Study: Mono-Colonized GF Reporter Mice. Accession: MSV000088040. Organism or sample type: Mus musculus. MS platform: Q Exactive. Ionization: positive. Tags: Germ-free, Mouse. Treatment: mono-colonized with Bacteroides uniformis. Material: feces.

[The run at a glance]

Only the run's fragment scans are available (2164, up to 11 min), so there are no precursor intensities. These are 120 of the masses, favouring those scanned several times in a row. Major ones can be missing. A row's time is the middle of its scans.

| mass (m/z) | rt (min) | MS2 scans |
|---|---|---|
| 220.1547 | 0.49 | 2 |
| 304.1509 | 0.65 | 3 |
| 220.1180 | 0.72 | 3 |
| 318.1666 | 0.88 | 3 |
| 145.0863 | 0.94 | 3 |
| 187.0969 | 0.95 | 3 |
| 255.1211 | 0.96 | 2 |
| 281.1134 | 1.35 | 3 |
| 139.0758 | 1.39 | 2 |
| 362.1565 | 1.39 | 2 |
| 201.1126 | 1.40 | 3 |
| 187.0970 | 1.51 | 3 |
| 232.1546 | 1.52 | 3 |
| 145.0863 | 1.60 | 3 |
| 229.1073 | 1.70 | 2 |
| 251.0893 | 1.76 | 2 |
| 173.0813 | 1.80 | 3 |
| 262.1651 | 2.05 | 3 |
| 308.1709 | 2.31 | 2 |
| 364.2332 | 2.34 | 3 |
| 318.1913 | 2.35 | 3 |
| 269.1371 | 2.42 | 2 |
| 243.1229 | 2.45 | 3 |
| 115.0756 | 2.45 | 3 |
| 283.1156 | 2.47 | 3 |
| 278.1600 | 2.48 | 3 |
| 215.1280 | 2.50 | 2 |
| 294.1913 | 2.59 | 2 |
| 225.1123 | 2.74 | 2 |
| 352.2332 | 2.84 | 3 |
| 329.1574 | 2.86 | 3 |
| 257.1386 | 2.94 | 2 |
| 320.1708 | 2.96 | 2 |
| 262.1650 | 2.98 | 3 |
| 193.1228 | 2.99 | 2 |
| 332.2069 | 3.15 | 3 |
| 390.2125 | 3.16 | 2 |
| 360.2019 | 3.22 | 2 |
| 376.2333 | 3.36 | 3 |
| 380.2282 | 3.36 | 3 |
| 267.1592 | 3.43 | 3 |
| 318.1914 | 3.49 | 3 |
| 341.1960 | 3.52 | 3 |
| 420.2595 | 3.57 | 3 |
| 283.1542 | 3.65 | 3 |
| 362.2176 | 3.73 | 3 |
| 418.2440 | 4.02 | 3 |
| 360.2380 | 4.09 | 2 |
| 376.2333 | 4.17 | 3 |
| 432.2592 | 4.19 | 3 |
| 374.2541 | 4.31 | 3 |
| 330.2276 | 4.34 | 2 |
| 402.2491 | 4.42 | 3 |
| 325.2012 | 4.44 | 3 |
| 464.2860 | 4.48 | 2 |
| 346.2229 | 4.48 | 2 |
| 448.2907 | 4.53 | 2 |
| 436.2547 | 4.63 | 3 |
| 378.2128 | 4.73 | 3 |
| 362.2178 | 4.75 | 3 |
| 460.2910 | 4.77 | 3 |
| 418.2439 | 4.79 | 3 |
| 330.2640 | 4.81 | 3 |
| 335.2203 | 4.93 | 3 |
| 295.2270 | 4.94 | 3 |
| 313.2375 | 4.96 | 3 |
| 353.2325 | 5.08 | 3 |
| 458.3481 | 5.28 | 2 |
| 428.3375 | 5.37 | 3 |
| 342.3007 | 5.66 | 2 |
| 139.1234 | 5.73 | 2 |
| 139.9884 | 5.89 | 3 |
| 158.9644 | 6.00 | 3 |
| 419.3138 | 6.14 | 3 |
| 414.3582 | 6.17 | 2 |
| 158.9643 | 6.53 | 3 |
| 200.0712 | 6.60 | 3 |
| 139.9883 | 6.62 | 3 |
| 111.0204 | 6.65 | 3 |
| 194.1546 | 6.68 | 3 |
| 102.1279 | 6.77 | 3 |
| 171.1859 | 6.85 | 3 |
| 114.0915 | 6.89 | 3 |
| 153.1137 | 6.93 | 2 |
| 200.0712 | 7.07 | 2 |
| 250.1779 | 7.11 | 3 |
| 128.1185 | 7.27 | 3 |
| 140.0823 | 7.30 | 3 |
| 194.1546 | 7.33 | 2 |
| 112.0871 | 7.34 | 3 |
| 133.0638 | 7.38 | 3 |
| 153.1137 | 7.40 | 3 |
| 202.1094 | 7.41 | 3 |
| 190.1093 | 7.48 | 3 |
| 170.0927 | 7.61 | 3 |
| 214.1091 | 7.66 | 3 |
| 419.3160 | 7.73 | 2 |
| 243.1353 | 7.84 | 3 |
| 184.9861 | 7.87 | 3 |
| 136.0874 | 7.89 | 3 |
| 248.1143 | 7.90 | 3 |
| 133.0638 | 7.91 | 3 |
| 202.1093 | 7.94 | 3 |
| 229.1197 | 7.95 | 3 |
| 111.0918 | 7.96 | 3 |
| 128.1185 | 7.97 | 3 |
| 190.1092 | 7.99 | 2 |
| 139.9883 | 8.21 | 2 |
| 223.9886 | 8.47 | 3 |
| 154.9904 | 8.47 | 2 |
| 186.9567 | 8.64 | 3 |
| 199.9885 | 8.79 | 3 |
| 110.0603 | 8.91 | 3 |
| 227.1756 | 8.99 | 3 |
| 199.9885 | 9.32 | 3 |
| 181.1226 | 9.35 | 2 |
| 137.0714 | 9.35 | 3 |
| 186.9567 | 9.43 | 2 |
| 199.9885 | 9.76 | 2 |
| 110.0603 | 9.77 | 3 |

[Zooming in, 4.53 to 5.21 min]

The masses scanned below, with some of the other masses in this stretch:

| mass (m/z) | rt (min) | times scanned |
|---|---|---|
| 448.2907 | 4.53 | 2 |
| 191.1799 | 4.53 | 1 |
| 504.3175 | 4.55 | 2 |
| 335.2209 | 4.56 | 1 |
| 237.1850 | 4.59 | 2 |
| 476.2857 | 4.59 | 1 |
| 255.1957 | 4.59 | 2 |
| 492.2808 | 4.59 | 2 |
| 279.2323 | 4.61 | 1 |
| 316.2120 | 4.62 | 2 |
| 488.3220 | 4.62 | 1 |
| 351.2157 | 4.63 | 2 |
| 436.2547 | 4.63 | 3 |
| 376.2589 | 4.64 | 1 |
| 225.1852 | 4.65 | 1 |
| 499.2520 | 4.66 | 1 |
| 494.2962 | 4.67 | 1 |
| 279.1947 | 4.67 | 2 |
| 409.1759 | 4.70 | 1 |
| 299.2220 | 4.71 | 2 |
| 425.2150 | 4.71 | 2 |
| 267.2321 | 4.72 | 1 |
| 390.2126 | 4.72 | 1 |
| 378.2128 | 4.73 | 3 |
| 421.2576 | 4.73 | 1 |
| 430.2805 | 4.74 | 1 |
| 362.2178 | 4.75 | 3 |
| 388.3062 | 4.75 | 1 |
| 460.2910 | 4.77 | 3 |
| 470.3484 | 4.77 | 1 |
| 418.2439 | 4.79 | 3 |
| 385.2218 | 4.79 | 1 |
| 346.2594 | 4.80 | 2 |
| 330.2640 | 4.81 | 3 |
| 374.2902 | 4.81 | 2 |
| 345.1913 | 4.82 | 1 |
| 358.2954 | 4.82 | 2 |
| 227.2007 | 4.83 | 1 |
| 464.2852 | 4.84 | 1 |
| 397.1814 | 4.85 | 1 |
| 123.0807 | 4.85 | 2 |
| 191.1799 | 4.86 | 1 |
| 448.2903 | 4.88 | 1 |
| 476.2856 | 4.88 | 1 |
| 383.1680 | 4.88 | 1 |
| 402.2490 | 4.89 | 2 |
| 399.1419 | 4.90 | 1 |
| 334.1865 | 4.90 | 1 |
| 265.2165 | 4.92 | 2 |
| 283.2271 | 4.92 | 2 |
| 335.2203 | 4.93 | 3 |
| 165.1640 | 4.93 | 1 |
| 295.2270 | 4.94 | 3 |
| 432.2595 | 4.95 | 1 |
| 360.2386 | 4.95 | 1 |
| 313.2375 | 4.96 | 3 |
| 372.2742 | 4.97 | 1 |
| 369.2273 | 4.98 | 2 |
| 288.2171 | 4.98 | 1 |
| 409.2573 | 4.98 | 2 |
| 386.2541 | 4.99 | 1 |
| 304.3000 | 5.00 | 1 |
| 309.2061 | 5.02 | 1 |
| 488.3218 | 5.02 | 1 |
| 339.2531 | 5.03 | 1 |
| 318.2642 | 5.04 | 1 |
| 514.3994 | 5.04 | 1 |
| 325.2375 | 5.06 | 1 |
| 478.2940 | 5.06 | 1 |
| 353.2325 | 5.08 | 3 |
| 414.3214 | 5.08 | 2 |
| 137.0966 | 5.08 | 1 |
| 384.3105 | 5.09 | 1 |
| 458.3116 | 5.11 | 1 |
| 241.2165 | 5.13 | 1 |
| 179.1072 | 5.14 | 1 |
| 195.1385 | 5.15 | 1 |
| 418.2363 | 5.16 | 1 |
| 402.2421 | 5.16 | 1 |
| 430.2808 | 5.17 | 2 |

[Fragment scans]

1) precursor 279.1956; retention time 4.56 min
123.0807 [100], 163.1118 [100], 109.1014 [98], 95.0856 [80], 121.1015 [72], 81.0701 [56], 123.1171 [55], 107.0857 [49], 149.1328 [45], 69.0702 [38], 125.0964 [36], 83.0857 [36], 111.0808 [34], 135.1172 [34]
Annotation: Composition C17H27O3+; not identified further. A better scan would help confirm this.
Assigned peaks: 69.0702 = C5H9+; 81.0701 = C6H9+; 83.0857 = C6H11+; 95.0856 = C7H11+; 107.0857 = C8H11+; 109.1014 = C8H13+; 111.0808 = C7H11O+; 123.1171 = C9H15+; 125.0964 = C8H13O+; 135.1172 = C10H15+; 149.1328 = C11H17+; 163.1118 = C11H15O+

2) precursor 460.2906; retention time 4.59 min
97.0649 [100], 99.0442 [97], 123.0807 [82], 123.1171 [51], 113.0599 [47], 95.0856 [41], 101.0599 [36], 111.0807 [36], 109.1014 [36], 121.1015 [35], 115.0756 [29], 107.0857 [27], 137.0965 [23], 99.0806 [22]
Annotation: Tentative composition C23H42NO8+.
Assigned peaks: 95.0856 = C7H11+; 97.0649 = C6H9O+; 99.0442 = C5H7O2+; 99.0806 = C6H11O+; 101.0599 = C5H9O2+; 107.0857 = C8H11+; 109.1014 = C8H13+; 111.0807 = C7H11O+; 113.0599 = C6H9O2+; 115.0756 = C6H11O2+; 123.1171 = C9H15+

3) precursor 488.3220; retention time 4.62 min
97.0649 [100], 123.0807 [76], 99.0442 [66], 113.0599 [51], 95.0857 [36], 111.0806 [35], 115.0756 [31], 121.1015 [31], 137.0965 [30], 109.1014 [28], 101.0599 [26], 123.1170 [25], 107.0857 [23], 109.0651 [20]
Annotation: C25H46NO8+; most likely C25H42O8 as [M+NH4]+. No structure assigned.
Assigned peaks: 95.0857 = C7H11+; 97.0649 = C6H9O+; 99.0442 = C5H7O2+; 101.0599 = C5H9O2+; 107.0857 = C8H11+; 109.0651 = C7H9O+; 109.1014 = C8H13+; 111.0806 = C7H11O+; 113.0599 = C6H9O2+; 115.0756 = C6H11O2+; 123.1170 = C9H15+

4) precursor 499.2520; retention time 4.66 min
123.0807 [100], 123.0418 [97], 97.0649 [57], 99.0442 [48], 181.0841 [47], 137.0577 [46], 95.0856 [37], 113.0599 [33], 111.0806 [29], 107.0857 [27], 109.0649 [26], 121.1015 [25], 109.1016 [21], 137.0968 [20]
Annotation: Tentative composition C23H40NaO10+.
Assigned peaks: 95.0856 = C7H11+; 97.0649 = C6H9O+; 99.0442 = C5H7O2+; 107.0857 = C8H11+; 109.0649 = C7H9O+; 109.1016 = C8H13+; 111.0806 = C7H11O+; 113.0599 = C6H9O2+; 123.0418 = C5H8NaO2+; 137.0577 = C6H10NaO2+; 181.0841 = C8H14NaO3+

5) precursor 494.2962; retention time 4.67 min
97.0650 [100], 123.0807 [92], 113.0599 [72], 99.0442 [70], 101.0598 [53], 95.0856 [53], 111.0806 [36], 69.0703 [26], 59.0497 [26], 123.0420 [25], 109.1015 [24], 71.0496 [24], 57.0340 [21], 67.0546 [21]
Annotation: C23H44NO10+; most likely C23H40O10 as [M+NH4]+. No structure assigned.
Assigned peaks: 57.0340 = C3H5O+; 59.0497 = C3H7O+; 67.0546 = C5H7+; 69.0703 = C5H9+; 71.0496 = C4H7O+; 95.0856 = C7H11+; 97.0650 = C6H9O+; 99.0442 = C5H7O2+; 101.0598 = C5H9O2+; 109.1015 = C8H13+; 111.0806 = C7H11O+; 113.0599 = C6H9O2+

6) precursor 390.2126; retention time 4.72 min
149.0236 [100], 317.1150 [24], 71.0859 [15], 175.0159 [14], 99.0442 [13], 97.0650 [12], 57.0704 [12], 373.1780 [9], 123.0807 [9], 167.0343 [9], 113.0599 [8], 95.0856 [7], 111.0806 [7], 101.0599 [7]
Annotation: Small ions: 113.0599 C6H9O2+, 111.0806 C7H11O+, 101.0599 C5H9O2+, 99.0442 C5H7O2+, 97.0650 C6H9O+, 95.0856 C7H11+, 71.0859 C5H11+, 57.0704 C4H9+.

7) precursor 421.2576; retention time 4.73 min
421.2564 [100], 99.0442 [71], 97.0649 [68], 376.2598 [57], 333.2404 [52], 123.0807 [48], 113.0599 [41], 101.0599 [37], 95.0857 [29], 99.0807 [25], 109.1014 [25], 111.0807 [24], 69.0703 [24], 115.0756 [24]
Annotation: Small ions: 115.0756 C6H11O2+, 113.0599 C6H9O2+, 111.0807 C7H11O+, 109.1014 C8H13+, 101.0599 C5H9O2+, 99.0807 C6H11O+, 99.0442 C5H7O2+, 97.0649 C6H9O+, 95.0857 C7H11+, 69.0703 C5H9+. Formula candidates: C22H38NaO6+, score 0.22.

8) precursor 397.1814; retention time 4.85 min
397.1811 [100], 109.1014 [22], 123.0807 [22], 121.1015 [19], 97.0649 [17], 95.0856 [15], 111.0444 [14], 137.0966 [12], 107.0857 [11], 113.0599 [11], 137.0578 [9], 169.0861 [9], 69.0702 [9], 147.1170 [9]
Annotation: C22H30NaO3S+; most likely C22H30O3S as [M+Na]+. No structure assigned. Another ion of the same compound would help confirm this.
Assigned peaks: 69.0702 = C5H9+; 95.0856 = C7H11+; 97.0649 = C6H9O+; 107.0857 = C8H11+; 109.1014 = C8H13+; 111.0444 = C6H7O2+; 113.0599 = C6H9O2+; 137.0578 = C6H10NaO2+; 147.1170 = C11H15+; 169.0861 = C9H13O3+; 397.1811 = C22H30NaO3S+ (precursor)

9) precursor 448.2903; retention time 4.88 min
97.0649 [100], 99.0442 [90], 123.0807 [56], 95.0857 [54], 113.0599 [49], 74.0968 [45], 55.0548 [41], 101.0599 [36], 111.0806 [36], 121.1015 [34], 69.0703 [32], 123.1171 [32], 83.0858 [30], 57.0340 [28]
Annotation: Composition C22H42NO8+; not identified further.
Assigned peaks: 55.0548 = C4H7+; 57.0340 = C3H5O+; 69.0703 = C5H9+; 83.0858 = C6H11+; 95.0857 = C7H11+; 97.0649 = C6H9O+; 99.0442 = C5H7O2+; 101.0599 = C5H9O2+; 111.0806 = C7H11O+; 113.0599 = C6H9O2+; 123.1171 = C9H15+

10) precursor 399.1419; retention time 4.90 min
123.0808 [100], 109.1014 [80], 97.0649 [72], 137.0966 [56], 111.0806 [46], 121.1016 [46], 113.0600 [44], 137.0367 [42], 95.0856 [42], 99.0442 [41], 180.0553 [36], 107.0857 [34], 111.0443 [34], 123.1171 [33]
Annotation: Small ions: 123.1171 C9H15+, 113.0600 C6H9O2+, 111.0806 C7H11O+, 111.0443 C6H7O2+, 109.1014 C8H13+, 107.0857 C8H11+, 99.0442 C5H7O2+, 97.0649 C6H9O+, 95.0856 C7H11+. Formula candidates: C15H28O10P+, score 0.39; C20H24NaO7+, score 0.22. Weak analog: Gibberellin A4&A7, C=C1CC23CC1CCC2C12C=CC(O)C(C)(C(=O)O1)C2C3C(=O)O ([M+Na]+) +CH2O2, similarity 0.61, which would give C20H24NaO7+.

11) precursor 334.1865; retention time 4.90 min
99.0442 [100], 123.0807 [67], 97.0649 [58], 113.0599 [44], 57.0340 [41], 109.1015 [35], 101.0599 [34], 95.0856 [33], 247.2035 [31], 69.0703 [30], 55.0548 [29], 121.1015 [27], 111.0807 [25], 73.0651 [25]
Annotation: C15H28NO7+; most likely C15H24O7 as [M+NH4]+. No structure assigned.
Assigned peaks: 55.0548 = C4H7+; 57.0340 = C3H5O+; 69.0703 = C5H9+; 73.0651 = C4H9O+; 95.0856 = C7H11+; 97.0649 = C6H9O+; 99.0442 = C5H7O2+; 101.0599 = C5H9O2+; 109.1015 = C8H13+; 111.0807 = C7H11O+; 113.0599 = C6H9O2+

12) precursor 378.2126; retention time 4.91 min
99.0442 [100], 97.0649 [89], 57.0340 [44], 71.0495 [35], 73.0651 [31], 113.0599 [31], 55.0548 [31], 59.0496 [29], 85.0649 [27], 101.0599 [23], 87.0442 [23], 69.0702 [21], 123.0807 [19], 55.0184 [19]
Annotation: Composition C17H32NO8+; not identified further.
Assigned peaks: 55.0184 = C3H3O+; 55.0548 = C4H7+; 57.0340 = C3H5O+; 59.0496 = C3H7O+; 69.0702 = C5H9+; 71.0495 = C4H7O+; 73.0651 = C4H9O+; 85.0649 = C5H9O+; 87.0442 = C4H7O2+; 97.0649 = C6H9O+; 99.0442 = C5H7O2+; 101.0599 = C5H9O2+; 113.0599 = C6H9O2+
Chance of each structure for C17H28O8 [M+NH4]+: C(OCC(COCC1CO1)(COCC1CO1)COCC1CO1)C1CO1 0.23; other 0.77

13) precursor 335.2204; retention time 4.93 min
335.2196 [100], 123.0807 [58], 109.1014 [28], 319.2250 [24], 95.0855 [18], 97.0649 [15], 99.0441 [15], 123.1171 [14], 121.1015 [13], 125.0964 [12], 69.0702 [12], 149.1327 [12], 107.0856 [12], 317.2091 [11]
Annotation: Composition C18H32NaO4+; not identified further. Another ion of the same compound would help confirm this.
Assigned peaks: 69.0702 = C5H9+; 95.0855 = C7H11+; 97.0649 = C6H9O+; 99.0441 = C5H7O2+; 107.0856 = C8H11+; 109.1014 = C8H13+; 123.1171 = C9H15+; 125.0964 = C8H13O+; 149.1327 = C11H17+; 317.2091 = C18H30NaO3+ loss of H2O; 335.2196 = C18H32NaO4+ (precursor)

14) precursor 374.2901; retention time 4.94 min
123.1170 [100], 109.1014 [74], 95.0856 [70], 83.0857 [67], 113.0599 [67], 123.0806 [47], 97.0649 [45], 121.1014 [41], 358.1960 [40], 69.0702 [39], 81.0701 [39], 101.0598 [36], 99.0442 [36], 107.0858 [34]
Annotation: Composition C20H40NO5+; not identified further.
Assigned peaks: 69.0702 = C5H9+; 81.0701 = C6H9+; 83.0857 = C6H11+; 95.0856 = C7H11+; 97.0649 = C6H9O+; 99.0442 = C5H7O2+; 101.0598 = C5H9O2+; 107.0858 = C8H11+; 109.1014 = C8H13+; 113.0599 = C6H9O2+; 123.1170 = C9H15+

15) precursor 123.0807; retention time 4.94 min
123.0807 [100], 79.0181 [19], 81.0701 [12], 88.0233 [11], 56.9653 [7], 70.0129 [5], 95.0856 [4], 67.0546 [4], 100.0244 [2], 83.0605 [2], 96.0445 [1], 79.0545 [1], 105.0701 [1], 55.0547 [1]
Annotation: C8H11O+; most likely C8H10O as [M+H]+. No structure assigned.
Assigned peaks: 55.0547 = C4H7+ loss of C4H4O; 67.0546 = C5H7+ loss of C3H4O; 79.0181 = C5H3O+ loss of C3H8; 79.0545 = C6H7+ loss of C2H4O; 81.0701 = C6H9+ loss of C2H2O; 95.0856 = C7H11+ loss of CO; 105.0701 = C8H9+ loss of H2O

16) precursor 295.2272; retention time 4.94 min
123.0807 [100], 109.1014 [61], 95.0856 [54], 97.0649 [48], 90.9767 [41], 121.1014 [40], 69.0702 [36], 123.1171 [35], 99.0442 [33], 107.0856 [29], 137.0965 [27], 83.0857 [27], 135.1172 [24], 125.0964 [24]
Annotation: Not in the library, but it fragments like FA 18:4 offset by +18.0106 = +H2O. That gives C18H31O3+. The scaffold is a hypothesis.
Assigned peaks: 69.0702 = C5H9+; 83.0857 = C6H11+; 95.0856 = C7H11+; 97.0649 = C6H9O+; 99.0442 = C5H7O2+; 107.0856 = C8H11+; 109.1014 = C8H13+; 123.1171 = C9H15+; 125.0964 = C8H13O+; 135.1172 = C10H15+

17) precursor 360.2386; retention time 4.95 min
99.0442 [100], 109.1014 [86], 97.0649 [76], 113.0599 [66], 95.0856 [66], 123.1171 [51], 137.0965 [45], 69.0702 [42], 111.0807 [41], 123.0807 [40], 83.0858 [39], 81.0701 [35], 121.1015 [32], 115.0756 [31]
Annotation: C18H34NO6+; most likely C18H30O6 as [M+NH4]+. No structure assigned.
Assigned peaks: 69.0702 = C5H9+; 81.0701 = C6H9+; 83.0858 = C6H11+; 95.0856 = C7H11+; 97.0649 = C6H9O+; 99.0442 = C5H7O2+; 109.1014 = C8H13+; 111.0807 = C7H11O+; 113.0599 = C6H9O2+; 115.0756 = C6H11O2+; 123.1171 = C9H15+

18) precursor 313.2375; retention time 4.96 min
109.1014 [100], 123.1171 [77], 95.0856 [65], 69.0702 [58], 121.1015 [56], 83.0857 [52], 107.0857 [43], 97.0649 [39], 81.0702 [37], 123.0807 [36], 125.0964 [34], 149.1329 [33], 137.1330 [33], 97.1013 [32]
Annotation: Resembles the [M+H]+ spectrum of FA 16:1 (m/z 255.2319); the precursor differs by +C2H2O2. Formula C18H32O4, [M+H]+. The link is tentative.
Assigned peaks: 69.0702 = C5H9+; 81.0702 = C6H9+; 83.0857 = C6H11+; 95.0856 = C7H11+; 97.0649 = C6H9O+; 97.1013 = C7H13+; 107.0857 = C8H11+; 109.1014 = C8H13+; 123.1171 = C9H15+; 125.0964 = C8H13O+; 137.1330 = C10H17+; 149.1329 = C11H17+

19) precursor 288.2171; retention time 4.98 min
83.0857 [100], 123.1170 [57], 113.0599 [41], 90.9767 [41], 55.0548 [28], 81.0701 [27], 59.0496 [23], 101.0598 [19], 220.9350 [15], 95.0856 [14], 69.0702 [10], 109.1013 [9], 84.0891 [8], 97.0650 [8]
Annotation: C15H30NO4+; most likely C15H26O4 as [M+NH4]+. No structure assigned.
Assigned peaks: 55.0548 = C4H7+; 59.0496 = C3H7O+; 69.0702 = C5H9+; 81.0701 = C6H9+; 83.0857 = C6H11+; 95.0856 = C7H11+; 97.0650 = C6H9O+; 101.0598 = C5H9O2+; 109.1013 = C8H13+; 113.0599 = C6H9O2+; 123.1170 = C9H15+

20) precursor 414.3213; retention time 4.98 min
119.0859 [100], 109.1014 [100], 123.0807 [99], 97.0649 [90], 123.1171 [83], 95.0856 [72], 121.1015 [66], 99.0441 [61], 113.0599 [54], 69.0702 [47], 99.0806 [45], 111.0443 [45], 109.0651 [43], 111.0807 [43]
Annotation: Composition C23H44NO5+; not identified further.
Assigned peaks: 69.0702 = C5H9+; 95.0856 = C7H11+; 97.0649 = C6H9O+; 99.0441 = C5H7O2+; 99.0806 = C6H11O+; 109.0651 = C7H9O+; 109.1014 = C8H13+; 111.0443 = C6H7O2+; 111.0807 = C7H11O+; 113.0599 = C6H9O2+; 119.0859 = C9H11+; 123.1171 = C9H15+

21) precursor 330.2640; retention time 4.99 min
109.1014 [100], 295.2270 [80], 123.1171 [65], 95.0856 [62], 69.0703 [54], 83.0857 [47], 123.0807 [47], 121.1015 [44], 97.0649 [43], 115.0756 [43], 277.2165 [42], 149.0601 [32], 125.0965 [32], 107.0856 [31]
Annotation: Composition C18H36NO4+; not identified further.
Assigned peaks: 69.0703 = C5H9+; 83.0857 = C6H11+; 95.0856 = C7H11+; 97.0649 = C6H9O+; 107.0856 = C8H11+; 109.1014 = C8H13+; 115.0756 = C6H11O2+; 123.1171 = C9H15+; 125.0965 = C8H13O+; 149.0601 = C9H9O2+; 277.2165 = C18H29O2+ loss of 2 H2O + NH3; 295.2270 = C18H31O3+ loss of H2O + NH3

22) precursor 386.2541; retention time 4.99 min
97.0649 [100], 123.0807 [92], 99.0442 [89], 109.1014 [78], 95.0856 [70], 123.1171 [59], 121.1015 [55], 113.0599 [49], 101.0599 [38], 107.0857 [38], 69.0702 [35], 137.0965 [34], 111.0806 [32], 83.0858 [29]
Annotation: Tentative composition C20H36NO6+.
Assigned peaks: 69.0702 = C5H9+; 83.0858 = C6H11+; 95.0856 = C7H11+; 97.0649 = C6H9O+; 99.0442 = C5H7O2+; 101.0599 = C5H9O2+; 107.0857 = C8H11+; 109.1014 = C8H13+; 111.0806 = C7H11O+; 113.0599 = C6H9O2+; 123.1171 = C9H15+

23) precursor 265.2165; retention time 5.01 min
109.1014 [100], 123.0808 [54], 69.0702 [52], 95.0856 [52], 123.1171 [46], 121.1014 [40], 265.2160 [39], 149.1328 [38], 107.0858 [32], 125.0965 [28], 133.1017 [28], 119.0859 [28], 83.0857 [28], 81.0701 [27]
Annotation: Composition C17H29O2+; not identified further.
Assigned peaks: 69.0702 = C5H9+; 81.0701 = C6H9+; 83.0857 = C6H11+; 95.0856 = C7H11+; 107.0858 = C8H11+; 109.1014 = C8H13+; 119.0859 = C9H11+; 123.1171 = C9H15+; 125.0965 = C8H13O+; 133.1017 = C10H13+; 149.1328 = C11H17+; 265.2160 = C17H29O2+ (precursor)

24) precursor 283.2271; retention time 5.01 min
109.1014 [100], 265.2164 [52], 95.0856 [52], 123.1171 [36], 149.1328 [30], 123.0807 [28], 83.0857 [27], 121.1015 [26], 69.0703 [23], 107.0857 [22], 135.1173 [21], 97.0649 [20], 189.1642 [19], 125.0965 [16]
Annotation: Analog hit: FA 16:1 | [M+H-H2O]+ | delta +46.0055 | +CH2O2. That gives C17H31O3+. The link is tentative.
Assigned peaks: 69.0703 = C5H9+; 83.0857 = C6H11+; 95.0856 = C7H11+; 97.0649 = C6H9O+; 107.0857 = C8H11+; 109.1014 = C8H13+; 123.1171 = C9H15+; 125.0965 = C8H13O+; 135.1173 = C10H15+; 149.1328 = C11H17+; 265.2164 = C17H29O2+ loss of H2O

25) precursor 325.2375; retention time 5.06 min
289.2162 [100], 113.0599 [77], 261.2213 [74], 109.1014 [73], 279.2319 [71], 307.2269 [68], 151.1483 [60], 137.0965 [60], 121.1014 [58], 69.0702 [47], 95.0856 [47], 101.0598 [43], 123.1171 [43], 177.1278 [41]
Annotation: Composition C19H33O4+; not identified further.
Assigned peaks: 69.0702 = C5H9+; 95.0856 = C7H11+; 101.0598 = C5H9O2+; 109.1014 = C8H13+; 113.0599 = C6H9O2+; 123.1171 = C9H15+; 151.1483 = C11H19+; 177.1278 = C12H17O+; 261.2213 = C18H29O+ loss of CH2O2 + H2O; 279.2319 = C18H31O2+ loss of CH2O2; 289.2162 = C19H29O2+ loss of 2 H2O; 307.2269 = C19H31O3+ loss of H2O

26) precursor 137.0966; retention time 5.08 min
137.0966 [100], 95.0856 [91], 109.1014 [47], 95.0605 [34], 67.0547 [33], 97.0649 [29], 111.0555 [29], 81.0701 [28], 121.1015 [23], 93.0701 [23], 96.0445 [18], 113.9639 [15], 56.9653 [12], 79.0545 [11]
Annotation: Composition C9H13O+; not identified further.
Assigned peaks: 67.0547 = C5H7+ loss of C4H6O; 79.0545 = C6H7+ loss of C3H6O; 81.0701 = C6H9+ loss of C3H4O; 93.0701 = C7H9+ loss of C2H4O; 95.0856 = C7H11+ loss of C2H2O; 97.0649 = C6H9O+ loss of C3H4; 109.1014 = C8H13+ loss of CO

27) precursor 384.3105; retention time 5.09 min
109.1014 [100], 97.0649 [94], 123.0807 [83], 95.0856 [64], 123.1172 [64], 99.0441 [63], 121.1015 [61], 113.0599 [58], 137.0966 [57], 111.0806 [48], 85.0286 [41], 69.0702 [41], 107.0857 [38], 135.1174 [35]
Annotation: Tentative composition C22H42NO4+.
Assigned peaks: 69.0702 = C5H9+; 85.0286 = C4H5O2+; 95.0856 = C7H11+; 97.0649 = C6H9O+; 99.0441 = C5H7O2+; 107.0857 = C8H11+; 109.1014 = C8H13+; 111.0806 = C7H11O+; 113.0599 = C6H9O2+; 123.1172 = C9H15+; 135.1174 = C10H15+

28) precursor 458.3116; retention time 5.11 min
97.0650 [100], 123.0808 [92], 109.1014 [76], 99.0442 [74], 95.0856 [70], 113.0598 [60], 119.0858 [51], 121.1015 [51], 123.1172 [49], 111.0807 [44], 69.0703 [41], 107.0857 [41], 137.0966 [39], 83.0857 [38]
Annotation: Tentative composition C24H44NO7+.
Assigned peaks: 69.0703 = C5H9+; 83.0857 = C6H11+; 95.0856 = C7H11+; 97.0650 = C6H9O+; 99.0442 = C5H7O2+; 107.0857 = C8H11+; 109.1014 = C8H13+; 111.0807 = C7H11O+; 113.0598 = C6H9O2+; 119.0858 = C9H11+; 123.1172 = C9H15+

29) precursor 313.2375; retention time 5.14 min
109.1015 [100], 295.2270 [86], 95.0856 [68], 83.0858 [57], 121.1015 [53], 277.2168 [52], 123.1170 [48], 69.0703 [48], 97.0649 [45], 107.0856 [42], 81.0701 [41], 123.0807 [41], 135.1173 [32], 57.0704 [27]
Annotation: Composition C18H33O4+; not identified further.
Assigned peaks: 57.0704 = C4H9+; 69.0703 = C5H9+; 81.0701 = C6H9+; 83.0858 = C6H11+; 95.0856 = C7H11+; 97.0649 = C6H9O+; 107.0856 = C8H11+; 109.1015 = C8H13+; 123.1170 = C9H15+; 135.1173 = C10H15+; 277.2168 = C18H29O2+ loss of 2 H2O; 295.2270 = C18H31O3+ loss of H2O

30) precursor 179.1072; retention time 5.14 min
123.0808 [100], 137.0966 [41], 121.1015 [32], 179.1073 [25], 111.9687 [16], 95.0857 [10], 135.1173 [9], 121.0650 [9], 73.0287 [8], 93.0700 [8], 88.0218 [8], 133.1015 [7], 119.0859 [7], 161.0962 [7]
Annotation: Composition C11H15O2+; not identified further.
Assigned peaks: 73.0287 = C3H5O2+; 93.0700 = C7H9+ loss of C4H6O2; 95.0857 = C7H11+ loss of C4H4O2; 119.0859 = C9H11+ loss of C2H4O2; 121.0650 = C8H9O+ loss of C3H6O; 133.1015 = C10H13+ loss of CH2O2; 135.1173 = C10H15+ loss of CO2; 161.0962 = C11H13O+ loss of H2O; 179.1073 = C11H15O2+ (precursor)
Chance of each structure: CC1=CC(=O)CC(C)(C)C1=CC=O as [M+H]+ 0.06; Loliolide, CC1(C)CC(O)CC2(C)OC(=O)C=C12 as [M+H-H2O]+ 0.04; other 0.90

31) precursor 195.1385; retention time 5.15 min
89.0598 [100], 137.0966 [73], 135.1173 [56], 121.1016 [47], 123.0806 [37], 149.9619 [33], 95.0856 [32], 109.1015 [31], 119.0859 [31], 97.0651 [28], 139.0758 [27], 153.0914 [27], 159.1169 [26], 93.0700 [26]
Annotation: C12H19O2+; most likely C12H18O2 as [M+H]+. No structure assigned.
Assigned peaks: 93.0700 = C7H9+; 95.0856 = C7H11+; 97.0651 = C6H9O+ loss of C6H10O; 109.1015 = C8H13+ loss of C4H6O2; 119.0859 = C9H11+ loss of C3H8O2; 135.1173 = C10H15+ loss of C2H4O2; 139.0758 = C8H11O2+ loss of C4H8; 153.0914 = C9H13O2+ loss of C3H6; 159.1169 = C12H15+ loss of 2 H2O

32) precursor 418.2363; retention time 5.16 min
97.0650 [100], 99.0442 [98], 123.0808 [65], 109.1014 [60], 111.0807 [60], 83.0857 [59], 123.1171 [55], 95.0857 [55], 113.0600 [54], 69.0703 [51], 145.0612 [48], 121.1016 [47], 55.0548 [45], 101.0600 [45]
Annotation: Formula candidates: C20H37NO6P+, score 0.54. Top candidate: [M+H]+ of C20H36NO6P. Assuming C20H37NO6P+: fragment formulas: 123.1171 C9H15+, 113.0600 C6H9O2+, 111.0807 C7H11O+, 109.1014 C8H13+, 101.0600 C5H9O2+, 99.0442 C5H7O2+, 97.0650 C6H9O+, 95.0857 C7H11+, 83.0857 C6H11+, 69.0703 C5H9+, 55.0548 C4H7+.

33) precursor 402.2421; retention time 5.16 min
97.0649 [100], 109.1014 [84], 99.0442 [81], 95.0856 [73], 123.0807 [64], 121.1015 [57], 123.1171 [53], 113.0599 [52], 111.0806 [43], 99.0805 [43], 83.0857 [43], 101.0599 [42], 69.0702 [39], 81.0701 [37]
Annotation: Small ions: 123.1171 C9H15+, 113.0599 C6H9O2+, 111.0806 C7H11O+, 109.1014 C8H13+, 101.0599 C5H9O2+, 99.0805 C6H11O+, 99.0442 C5H7O2+, 97.0649 C6H9O+, 95.0856 C7H11+, 83.0857 C6H11+, 81.0701 C6H9+, 69.0702 C5H9+. Formula candidates: C27H32NO2+, score 0.32.

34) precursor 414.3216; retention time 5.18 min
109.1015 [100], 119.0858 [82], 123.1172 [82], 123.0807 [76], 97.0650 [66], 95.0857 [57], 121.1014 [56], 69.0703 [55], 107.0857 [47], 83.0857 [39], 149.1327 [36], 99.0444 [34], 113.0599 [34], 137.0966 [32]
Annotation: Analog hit: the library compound | CCCCCCCCCCCCCCC(=O)NC(CCC(=O)O)C(=O)O | [M+H]+ | delta +42.0470 | +C3H6. So [M+H]+ of C23H43NO5. The formula is firmer than the structure.
Assigned peaks: 69.0703 = C5H9+; 83.0857 = C6H11+; 95.0857 = C7H11+; 97.0650 = C6H9O+; 99.0444 = C5H7O2+; 107.0857 = C8H11+; 109.1015 = C8H13+; 113.0599 = C6H9O2+; 119.0858 = C9H11+; 123.1172 = C9H15+; 149.1327 = C11H17+

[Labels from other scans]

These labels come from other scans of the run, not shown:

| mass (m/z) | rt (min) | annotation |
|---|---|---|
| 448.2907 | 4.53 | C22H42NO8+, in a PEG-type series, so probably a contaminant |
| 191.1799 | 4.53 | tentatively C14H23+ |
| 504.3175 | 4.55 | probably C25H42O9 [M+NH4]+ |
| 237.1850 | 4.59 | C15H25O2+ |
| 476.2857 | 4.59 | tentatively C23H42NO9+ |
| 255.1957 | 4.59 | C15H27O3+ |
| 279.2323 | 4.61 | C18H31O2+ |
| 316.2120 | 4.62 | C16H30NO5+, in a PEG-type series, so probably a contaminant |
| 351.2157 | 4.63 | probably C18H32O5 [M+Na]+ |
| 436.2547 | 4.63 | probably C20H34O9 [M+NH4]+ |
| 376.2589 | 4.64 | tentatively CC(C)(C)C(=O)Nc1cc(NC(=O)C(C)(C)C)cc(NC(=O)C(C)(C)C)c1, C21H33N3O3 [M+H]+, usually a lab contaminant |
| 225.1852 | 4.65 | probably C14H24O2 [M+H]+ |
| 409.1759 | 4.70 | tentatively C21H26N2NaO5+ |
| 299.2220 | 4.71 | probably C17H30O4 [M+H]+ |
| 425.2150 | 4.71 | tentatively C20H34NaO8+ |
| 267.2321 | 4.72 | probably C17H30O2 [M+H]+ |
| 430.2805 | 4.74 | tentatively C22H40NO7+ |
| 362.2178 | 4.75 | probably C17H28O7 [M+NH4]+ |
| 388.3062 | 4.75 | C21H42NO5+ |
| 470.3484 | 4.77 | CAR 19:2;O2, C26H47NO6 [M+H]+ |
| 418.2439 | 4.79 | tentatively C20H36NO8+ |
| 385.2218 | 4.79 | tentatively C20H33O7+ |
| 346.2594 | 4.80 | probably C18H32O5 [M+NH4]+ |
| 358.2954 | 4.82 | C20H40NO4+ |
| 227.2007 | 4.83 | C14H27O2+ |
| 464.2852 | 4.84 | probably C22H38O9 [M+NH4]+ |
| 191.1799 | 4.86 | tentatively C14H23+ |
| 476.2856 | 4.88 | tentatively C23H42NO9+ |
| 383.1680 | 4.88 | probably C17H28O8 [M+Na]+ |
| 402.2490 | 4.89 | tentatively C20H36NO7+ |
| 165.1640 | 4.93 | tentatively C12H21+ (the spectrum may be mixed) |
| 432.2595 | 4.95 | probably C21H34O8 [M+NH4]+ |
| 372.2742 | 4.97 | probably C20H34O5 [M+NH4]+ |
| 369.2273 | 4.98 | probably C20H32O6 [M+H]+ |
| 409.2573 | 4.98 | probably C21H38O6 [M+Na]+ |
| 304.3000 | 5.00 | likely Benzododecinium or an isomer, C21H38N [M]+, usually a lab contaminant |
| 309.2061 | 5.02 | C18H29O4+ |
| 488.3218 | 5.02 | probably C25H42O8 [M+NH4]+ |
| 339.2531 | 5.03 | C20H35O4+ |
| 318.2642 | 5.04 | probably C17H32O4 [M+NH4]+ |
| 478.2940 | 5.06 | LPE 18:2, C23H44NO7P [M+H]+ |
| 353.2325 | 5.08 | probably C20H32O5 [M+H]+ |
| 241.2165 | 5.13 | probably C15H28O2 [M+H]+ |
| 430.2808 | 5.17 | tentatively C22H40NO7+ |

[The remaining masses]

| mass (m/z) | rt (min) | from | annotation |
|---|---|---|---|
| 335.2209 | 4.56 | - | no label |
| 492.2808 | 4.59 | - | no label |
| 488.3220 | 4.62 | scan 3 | probably C25H42O8 [M+NH4]+ |
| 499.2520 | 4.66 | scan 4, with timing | probably [M+Na]+ of the molecule that gives 494.2962 (C23H40O10) |
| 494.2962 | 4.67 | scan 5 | probably C23H40O10 [M+NH4]+ |
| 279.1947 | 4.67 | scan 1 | probably C17H27O3+ |
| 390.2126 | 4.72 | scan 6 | no label |
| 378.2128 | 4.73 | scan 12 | C17H32NO8+ |
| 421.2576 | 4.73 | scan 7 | no label |
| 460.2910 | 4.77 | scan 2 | tentatively C23H42NO8+ |
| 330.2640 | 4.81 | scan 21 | C18H36NO4+ |
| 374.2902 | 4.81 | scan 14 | C20H40NO5+ |
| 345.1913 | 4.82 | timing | probably [M+H]+ of the molecule that gives 362.2178 (C17H28O7) |
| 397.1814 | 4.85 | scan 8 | probably C22H30O3S [M+Na]+ |
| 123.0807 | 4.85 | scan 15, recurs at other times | probably C8H10O [M+H]+ (perhaps background, or a peak's tail) |
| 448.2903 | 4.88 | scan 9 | C22H42NO8+, in a PEG-type series, so probably a contaminant |
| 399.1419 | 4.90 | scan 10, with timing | probably [M+K]+ of the molecule that gives 383.1680 (C17H28O8) |
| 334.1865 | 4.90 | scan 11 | probably C15H24O7 [M+NH4]+ |
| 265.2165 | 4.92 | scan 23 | C17H29O2+ |
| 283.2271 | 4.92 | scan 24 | C17H31O3+ |
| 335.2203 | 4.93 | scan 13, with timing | probably [M+Na]+ of the molecule that gives 313.2375 (C18H32O4) |
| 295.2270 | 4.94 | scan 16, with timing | probably [M+H-H2O]+ of the molecule that gives 313.2375 (C18H32O4) |
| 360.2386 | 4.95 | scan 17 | probably C18H30O6 [M+NH4]+, in a PEG-type series, so probably a contaminant |
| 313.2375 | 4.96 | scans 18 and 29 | probably C18H32O4 [M+H]+ |
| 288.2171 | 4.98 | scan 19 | probably C15H26O4 [M+NH4]+ |
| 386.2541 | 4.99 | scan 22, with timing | probably [M+NH4]+ of the molecule that gives 369.2273 (C20H32O6) |
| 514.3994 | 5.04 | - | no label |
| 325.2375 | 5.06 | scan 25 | C19H33O4+ |
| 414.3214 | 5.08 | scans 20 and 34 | probably C23H43NO5 [M+H]+ |
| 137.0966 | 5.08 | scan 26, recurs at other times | C9H13O+ (perhaps background, or a peak's tail) |
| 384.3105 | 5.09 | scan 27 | tentatively C22H42NO4+ |
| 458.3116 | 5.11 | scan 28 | tentatively C24H44NO7+ |
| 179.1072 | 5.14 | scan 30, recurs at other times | C11H15O2+ (perhaps background, or a peak's tail) |
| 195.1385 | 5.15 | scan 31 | probably C12H18O2 [M+H]+ |
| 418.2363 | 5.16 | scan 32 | no label |
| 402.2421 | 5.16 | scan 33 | no label |

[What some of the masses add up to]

- At 4.67 min, 2 masses probably come from one molecule, C23H40O10: 494.2962 [M+NH4]+ and 499.2520 [M+Na]+.
- At 4.75 min, 2 masses probably come from one molecule, C17H28O7: 362.2178 [M+NH4]+ and 345.1913 [M+H]+.
- At 4.88 min, 2 masses probably come from one molecule, C17H28O8: 383.1680 [M+Na]+ and 399.1419 [M+K]+.
- At 4.96 min, 3 masses probably come from one molecule, C18H32O4: 313.2375 [M+H]+, 335.2203 [M+Na]+ and 295.2270 [M+H-H2O]+.
- At 4.98 min, 2 masses probably come from one molecule, C20H32O6: 369.2273 [M+H]+ and 386.2541 [M+NH4]+.